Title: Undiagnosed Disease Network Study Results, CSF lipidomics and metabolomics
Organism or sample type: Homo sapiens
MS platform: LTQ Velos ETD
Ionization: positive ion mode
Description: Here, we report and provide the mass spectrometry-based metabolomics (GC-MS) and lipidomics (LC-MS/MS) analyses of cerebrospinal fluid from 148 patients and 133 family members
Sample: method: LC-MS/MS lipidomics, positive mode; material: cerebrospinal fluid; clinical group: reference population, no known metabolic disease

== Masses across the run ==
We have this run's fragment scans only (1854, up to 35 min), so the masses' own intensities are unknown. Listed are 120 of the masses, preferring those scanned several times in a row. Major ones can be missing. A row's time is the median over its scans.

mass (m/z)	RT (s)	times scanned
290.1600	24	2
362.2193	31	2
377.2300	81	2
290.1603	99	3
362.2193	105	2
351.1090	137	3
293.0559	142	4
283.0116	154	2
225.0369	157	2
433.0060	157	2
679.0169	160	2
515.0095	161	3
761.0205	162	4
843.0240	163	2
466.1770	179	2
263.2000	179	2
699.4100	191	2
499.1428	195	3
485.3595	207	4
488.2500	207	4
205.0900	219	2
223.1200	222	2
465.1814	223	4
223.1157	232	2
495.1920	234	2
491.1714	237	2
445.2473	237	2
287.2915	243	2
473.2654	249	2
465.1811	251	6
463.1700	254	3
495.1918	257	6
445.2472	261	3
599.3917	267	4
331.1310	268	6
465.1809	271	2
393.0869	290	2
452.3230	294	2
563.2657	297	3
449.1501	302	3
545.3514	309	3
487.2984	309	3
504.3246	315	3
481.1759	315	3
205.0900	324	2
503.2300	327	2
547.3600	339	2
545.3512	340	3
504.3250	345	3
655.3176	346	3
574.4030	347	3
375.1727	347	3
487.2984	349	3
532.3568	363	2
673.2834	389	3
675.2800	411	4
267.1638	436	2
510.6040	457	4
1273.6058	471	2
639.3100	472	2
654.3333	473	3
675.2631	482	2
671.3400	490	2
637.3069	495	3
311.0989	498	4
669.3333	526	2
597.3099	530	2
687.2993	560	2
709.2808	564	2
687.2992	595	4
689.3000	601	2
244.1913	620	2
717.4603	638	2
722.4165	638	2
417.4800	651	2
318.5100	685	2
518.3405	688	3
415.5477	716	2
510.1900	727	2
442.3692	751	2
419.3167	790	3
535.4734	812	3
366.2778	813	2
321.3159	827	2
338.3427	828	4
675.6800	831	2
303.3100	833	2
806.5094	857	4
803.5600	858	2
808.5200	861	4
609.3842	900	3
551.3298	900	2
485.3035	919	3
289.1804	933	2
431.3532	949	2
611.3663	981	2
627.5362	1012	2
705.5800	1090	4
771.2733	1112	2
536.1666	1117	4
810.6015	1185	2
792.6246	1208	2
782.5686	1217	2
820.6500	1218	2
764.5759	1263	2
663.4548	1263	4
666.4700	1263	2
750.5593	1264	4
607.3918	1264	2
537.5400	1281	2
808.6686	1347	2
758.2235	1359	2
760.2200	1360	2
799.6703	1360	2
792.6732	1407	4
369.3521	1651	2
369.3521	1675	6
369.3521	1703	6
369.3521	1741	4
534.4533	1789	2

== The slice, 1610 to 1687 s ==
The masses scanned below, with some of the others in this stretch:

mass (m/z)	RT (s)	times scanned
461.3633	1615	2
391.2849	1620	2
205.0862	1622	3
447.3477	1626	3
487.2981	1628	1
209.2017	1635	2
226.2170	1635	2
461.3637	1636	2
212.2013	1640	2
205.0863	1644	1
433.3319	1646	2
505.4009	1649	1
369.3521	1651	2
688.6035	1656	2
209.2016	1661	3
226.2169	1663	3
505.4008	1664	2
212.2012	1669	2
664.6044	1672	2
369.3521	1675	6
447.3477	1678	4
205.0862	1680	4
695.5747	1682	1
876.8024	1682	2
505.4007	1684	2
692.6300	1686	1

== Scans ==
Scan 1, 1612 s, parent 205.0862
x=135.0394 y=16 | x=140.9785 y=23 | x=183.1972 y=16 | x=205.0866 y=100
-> Ion formula probably C12H13O3+.

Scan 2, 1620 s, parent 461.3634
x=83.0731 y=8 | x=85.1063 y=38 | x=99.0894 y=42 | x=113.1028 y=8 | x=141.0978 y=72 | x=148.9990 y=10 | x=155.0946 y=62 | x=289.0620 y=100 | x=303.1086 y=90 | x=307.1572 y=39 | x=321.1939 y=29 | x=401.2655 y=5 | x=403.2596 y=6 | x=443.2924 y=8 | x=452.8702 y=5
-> Ion formula probably C29H49O4+. Another ion of the same compound would help confirm this. Some main peaks are unassigned, so the spectrum may be mixed.

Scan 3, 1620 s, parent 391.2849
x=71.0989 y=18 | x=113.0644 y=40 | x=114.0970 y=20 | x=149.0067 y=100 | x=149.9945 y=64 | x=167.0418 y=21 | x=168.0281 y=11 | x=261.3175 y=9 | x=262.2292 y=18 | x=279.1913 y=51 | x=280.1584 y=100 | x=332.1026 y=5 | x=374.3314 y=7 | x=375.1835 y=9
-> Ion formula probably C24H39O4+. Some main peaks are unassigned, so the spectrum may be mixed.

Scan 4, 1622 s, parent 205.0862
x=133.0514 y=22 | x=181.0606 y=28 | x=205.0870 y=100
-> Ion formula probably C12H13O3+. A better scan would help confirm this.

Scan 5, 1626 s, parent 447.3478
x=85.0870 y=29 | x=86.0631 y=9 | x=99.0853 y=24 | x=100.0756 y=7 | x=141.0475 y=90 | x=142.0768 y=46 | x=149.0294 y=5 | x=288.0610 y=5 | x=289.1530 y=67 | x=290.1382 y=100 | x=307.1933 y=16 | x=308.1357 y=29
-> Ion formula probably C28H47O4+. A better scan would help confirm this. Some main peaks are unassigned, so the spectrum may be mixed.

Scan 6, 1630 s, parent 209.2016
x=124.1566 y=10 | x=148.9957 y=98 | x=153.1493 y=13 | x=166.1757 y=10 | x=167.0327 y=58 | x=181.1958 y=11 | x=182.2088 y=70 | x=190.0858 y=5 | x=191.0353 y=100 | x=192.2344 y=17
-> The ion is C13H25N2+. A better scan would help confirm this. Some main peaks are unassigned, so the spectrum may be mixed.

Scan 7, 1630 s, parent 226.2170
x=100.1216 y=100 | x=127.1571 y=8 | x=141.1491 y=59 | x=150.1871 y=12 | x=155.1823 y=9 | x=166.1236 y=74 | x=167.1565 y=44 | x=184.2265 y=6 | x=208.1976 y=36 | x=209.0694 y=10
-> Ion formula probably C14H28NO+. A better scan would help confirm this. Some main peaks are unassigned, so the spectrum may be mixed.

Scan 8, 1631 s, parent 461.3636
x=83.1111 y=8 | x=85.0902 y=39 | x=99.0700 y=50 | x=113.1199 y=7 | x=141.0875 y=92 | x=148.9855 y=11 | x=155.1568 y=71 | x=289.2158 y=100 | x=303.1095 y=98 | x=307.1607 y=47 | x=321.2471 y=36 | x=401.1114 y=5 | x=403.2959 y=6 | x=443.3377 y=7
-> Ion formula probably C29H49O4+. Some main peaks are unassigned, so the spectrum may be mixed.

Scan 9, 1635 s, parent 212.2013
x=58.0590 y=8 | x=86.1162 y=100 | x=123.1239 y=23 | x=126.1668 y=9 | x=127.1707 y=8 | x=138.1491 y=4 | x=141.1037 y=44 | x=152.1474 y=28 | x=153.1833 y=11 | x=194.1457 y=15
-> Ion formula probably C13H26NO+. Some main peaks are unassigned, so the spectrum may be mixed.

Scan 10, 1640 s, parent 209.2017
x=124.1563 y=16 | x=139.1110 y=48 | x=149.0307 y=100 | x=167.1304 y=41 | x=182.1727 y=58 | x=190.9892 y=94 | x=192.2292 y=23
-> Ion formula probably C13H25N2+. A better scan would help confirm this. Some main peaks are unassigned, so the spectrum may be mixed.

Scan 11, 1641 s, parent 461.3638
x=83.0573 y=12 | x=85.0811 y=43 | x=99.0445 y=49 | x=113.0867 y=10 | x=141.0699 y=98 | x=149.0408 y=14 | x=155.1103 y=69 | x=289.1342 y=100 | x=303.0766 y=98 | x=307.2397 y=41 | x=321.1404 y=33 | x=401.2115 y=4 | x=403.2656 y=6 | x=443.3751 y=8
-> By mass alone: 141.0699 C11H9+, 99.0445 C5H7O2+.

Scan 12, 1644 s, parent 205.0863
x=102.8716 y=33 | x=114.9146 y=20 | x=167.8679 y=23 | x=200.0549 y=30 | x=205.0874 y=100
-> Ion formula probably C12H13O3+.

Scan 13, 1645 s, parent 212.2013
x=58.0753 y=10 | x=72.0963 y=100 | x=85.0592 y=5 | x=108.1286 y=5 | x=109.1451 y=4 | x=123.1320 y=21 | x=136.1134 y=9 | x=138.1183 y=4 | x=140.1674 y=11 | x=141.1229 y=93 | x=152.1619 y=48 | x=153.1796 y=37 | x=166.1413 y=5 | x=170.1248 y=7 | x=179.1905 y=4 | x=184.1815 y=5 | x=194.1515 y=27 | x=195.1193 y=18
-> Ion formula probably C13H26NO+. Some main peaks are unassigned, so the spectrum may be mixed.

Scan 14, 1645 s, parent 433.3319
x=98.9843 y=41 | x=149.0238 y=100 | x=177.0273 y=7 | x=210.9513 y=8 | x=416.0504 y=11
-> Ion formula probably C27H45O4+. (p = 0.58).
Candidates for C27H44O4 [M+H]+, with the chance of each: 2-O-decyl 1-O-nonyl benzene-1,2-dicarboxylate, CCCCCCCCCCOC(=O)c1ccccc1C(=O)OCCCCCCCCC, p=16%; something else, p=84%
Peak formulas, by exact mass: 149.0238 C8H5O3+

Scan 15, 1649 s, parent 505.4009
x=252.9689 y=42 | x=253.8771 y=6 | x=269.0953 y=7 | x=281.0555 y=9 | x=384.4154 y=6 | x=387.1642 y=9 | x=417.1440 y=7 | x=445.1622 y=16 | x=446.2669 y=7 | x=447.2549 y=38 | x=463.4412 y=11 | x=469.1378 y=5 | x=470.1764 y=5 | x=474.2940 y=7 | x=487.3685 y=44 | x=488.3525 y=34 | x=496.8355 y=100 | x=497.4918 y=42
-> Ion formula probably C30H53N2O4+. A better scan would help confirm this.

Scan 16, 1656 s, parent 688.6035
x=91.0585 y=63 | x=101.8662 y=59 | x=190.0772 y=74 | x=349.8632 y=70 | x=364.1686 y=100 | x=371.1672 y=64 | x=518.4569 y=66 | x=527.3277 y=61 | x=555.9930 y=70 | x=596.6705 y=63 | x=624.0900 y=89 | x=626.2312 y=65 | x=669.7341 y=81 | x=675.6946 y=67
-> Ion formula probably C47H78NO2+.

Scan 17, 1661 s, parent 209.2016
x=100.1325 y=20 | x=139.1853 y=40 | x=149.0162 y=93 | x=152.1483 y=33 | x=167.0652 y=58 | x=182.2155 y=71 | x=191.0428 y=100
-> The ion is C13H25N2+. A better scan would help confirm this. Some main peaks are unassigned, so the spectrum may be mixed.

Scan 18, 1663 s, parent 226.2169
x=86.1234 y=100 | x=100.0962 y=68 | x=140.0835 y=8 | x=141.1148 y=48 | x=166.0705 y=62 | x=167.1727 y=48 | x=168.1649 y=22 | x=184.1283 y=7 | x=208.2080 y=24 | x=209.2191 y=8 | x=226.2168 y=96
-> Ion formula probably C14H28NO+. A better scan would help confirm this. Some main peaks are unassigned, so the spectrum may be mixed.

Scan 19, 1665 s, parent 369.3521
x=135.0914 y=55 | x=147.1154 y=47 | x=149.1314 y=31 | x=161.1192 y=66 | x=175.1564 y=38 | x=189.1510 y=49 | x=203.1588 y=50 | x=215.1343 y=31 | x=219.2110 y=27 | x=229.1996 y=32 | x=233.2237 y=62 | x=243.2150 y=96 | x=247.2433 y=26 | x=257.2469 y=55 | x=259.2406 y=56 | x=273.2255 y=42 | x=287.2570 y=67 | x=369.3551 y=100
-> By mass alone: 135.0914 C8H11N2+.

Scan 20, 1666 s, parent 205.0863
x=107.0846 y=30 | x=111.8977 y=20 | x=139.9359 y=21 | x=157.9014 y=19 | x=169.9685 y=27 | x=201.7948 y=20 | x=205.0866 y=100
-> Ion formula probably C12H13O3+. A better scan would help confirm this.

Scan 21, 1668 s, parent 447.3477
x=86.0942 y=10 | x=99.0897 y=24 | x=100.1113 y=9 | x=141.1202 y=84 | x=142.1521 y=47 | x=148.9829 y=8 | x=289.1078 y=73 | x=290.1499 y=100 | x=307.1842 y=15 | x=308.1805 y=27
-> Ion formula probably C28H47O4+. A better scan would help confirm this. Some main peaks are unassigned, so the spectrum may be mixed.

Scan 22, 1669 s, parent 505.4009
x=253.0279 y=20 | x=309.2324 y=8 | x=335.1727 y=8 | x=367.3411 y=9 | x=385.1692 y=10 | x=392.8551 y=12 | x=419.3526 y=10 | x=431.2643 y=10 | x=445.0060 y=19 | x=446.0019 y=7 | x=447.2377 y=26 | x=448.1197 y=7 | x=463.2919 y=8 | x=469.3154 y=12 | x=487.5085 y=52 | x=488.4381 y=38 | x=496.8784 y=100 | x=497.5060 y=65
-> Ion formula probably C30H53N2O4+. A better scan would help confirm this. Some main peaks are unassigned, so the spectrum may be mixed.

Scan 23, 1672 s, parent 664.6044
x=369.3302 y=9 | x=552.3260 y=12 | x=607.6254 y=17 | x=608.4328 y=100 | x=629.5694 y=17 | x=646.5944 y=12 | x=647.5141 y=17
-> Ion formula probably C45H78NO2+. Some main peaks are unassigned, so the spectrum may be mixed.

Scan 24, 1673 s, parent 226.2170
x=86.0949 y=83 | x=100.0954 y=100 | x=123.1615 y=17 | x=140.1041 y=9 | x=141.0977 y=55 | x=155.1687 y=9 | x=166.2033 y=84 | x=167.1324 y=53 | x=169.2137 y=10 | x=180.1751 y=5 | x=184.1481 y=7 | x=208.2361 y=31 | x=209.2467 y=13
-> Ion formula probably C14H28NO+. A better scan would help confirm this. Some main peaks are unassigned, so the spectrum may be mixed.

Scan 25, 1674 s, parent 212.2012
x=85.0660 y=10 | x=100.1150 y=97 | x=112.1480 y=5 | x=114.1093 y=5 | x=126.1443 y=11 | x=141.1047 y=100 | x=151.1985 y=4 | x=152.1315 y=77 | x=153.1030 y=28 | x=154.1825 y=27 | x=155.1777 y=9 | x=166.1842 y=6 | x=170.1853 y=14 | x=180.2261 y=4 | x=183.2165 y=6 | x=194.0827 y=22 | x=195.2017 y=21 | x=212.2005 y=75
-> Ion formula probably C13H26NO+. A better scan would help confirm this. Some main peaks are unassigned, so the spectrum may be mixed.

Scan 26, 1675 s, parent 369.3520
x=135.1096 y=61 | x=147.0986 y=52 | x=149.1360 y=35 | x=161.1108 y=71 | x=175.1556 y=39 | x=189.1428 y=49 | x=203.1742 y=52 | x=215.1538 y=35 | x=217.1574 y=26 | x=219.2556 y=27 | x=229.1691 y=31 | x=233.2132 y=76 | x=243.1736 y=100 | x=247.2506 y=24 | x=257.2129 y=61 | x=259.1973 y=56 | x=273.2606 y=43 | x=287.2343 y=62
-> Ion formula probably C27H45+. A better scan would help confirm this. Some main peaks are unassigned, so the spectrum may be mixed.

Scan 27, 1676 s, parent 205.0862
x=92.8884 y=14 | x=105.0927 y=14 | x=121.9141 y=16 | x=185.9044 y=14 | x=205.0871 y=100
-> Ion formula probably C12H13O3+.

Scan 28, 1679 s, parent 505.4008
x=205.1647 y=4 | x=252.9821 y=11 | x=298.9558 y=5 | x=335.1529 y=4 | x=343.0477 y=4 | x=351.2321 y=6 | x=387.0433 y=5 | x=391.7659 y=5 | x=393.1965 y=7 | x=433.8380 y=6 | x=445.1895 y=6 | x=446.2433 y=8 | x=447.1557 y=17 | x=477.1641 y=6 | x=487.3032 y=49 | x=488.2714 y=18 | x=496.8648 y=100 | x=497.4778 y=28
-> Ion formula probably C30H53N2O4+. A better scan would help confirm this. Some main peaks are unassigned, so the spectrum may be mixed.

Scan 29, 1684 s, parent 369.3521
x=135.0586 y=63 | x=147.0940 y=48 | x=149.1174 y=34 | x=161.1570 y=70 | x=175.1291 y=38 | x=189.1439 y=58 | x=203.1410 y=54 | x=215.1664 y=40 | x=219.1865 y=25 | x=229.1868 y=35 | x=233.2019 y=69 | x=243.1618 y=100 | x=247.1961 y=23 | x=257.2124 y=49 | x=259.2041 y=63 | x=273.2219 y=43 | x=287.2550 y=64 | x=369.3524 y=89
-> The ion is C27H45+. A better scan would help confirm this. Some main peaks are unassigned, so the spectrum may be mixed.

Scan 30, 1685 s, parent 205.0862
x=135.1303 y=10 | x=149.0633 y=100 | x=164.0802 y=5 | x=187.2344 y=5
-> Ion formula probably C12H13O3+. Some main peaks are unassigned, so the spectrum may be mixed.

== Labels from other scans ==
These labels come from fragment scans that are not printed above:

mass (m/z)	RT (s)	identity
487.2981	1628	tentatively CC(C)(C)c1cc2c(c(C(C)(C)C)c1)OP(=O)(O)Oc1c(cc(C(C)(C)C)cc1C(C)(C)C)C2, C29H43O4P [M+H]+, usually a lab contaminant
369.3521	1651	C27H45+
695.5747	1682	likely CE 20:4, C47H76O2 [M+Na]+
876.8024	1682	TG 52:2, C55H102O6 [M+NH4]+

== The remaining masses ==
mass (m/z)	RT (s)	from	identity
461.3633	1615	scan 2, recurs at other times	tentatively C29H49O4+ (the spectrum may be mixed) (perhaps background, or a peak's tail)
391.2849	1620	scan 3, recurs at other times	tentatively C24H39O4+ (the spectrum may be mixed) (perhaps background, or a peak's tail)
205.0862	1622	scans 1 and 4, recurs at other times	tentatively C12H13O3+ (perhaps background, or a peak's tail)
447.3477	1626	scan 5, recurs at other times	tentatively C28H47O4+ (the spectrum may be mixed) (perhaps background, or a peak's tail)
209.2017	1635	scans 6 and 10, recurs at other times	probably C13H25N2+ (the spectrum may be mixed) (perhaps background, or a peak's tail)
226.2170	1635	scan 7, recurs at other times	tentatively C14H28NO+ (the spectrum may be mixed) (perhaps background, or a peak's tail)
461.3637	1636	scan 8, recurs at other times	tentatively C29H49O4+ (the spectrum may be mixed) (perhaps background, or a peak's tail)
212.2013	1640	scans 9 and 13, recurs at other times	tentatively C13H26NO+ (the spectrum may be mixed) (perhaps background, or a peak's tail)
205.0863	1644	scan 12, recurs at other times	tentatively C12H13O3+ (perhaps background, or a peak's tail)
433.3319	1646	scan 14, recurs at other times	tentatively C27H45O4+ (perhaps background, or a peak's tail)
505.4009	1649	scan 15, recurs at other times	tentatively C30H53N2O4+ (perhaps background, or a peak's tail)
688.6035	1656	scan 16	tentatively C47H78NO2+
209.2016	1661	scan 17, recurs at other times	probably C13H25N2+ (the spectrum may be mixed) (perhaps background, or a peak's tail)
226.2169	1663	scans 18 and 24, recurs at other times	tentatively C14H28NO+ (the spectrum may be mixed) (perhaps background, or a peak's tail)
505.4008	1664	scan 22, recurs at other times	tentatively C30H53N2O4+ (the spectrum may be mixed) (perhaps background, or a peak's tail)
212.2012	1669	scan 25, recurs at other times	tentatively C13H26NO+ (the spectrum may be mixed) (perhaps background, or a peak's tail)
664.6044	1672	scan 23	tentatively C45H78NO2+ (the spectrum may be mixed)
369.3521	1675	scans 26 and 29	tentatively C27H45+ (the spectrum may be mixed)
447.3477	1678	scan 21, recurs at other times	tentatively C28H47O4+ (the spectrum may be mixed) (perhaps background, or a peak's tail)
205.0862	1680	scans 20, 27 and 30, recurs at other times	tentatively C12H13O3+ (perhaps background, or a peak's tail)
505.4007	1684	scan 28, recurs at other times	tentatively C30H53N2O4+ (the spectrum may be mixed) (perhaps background, or a peak's tail)
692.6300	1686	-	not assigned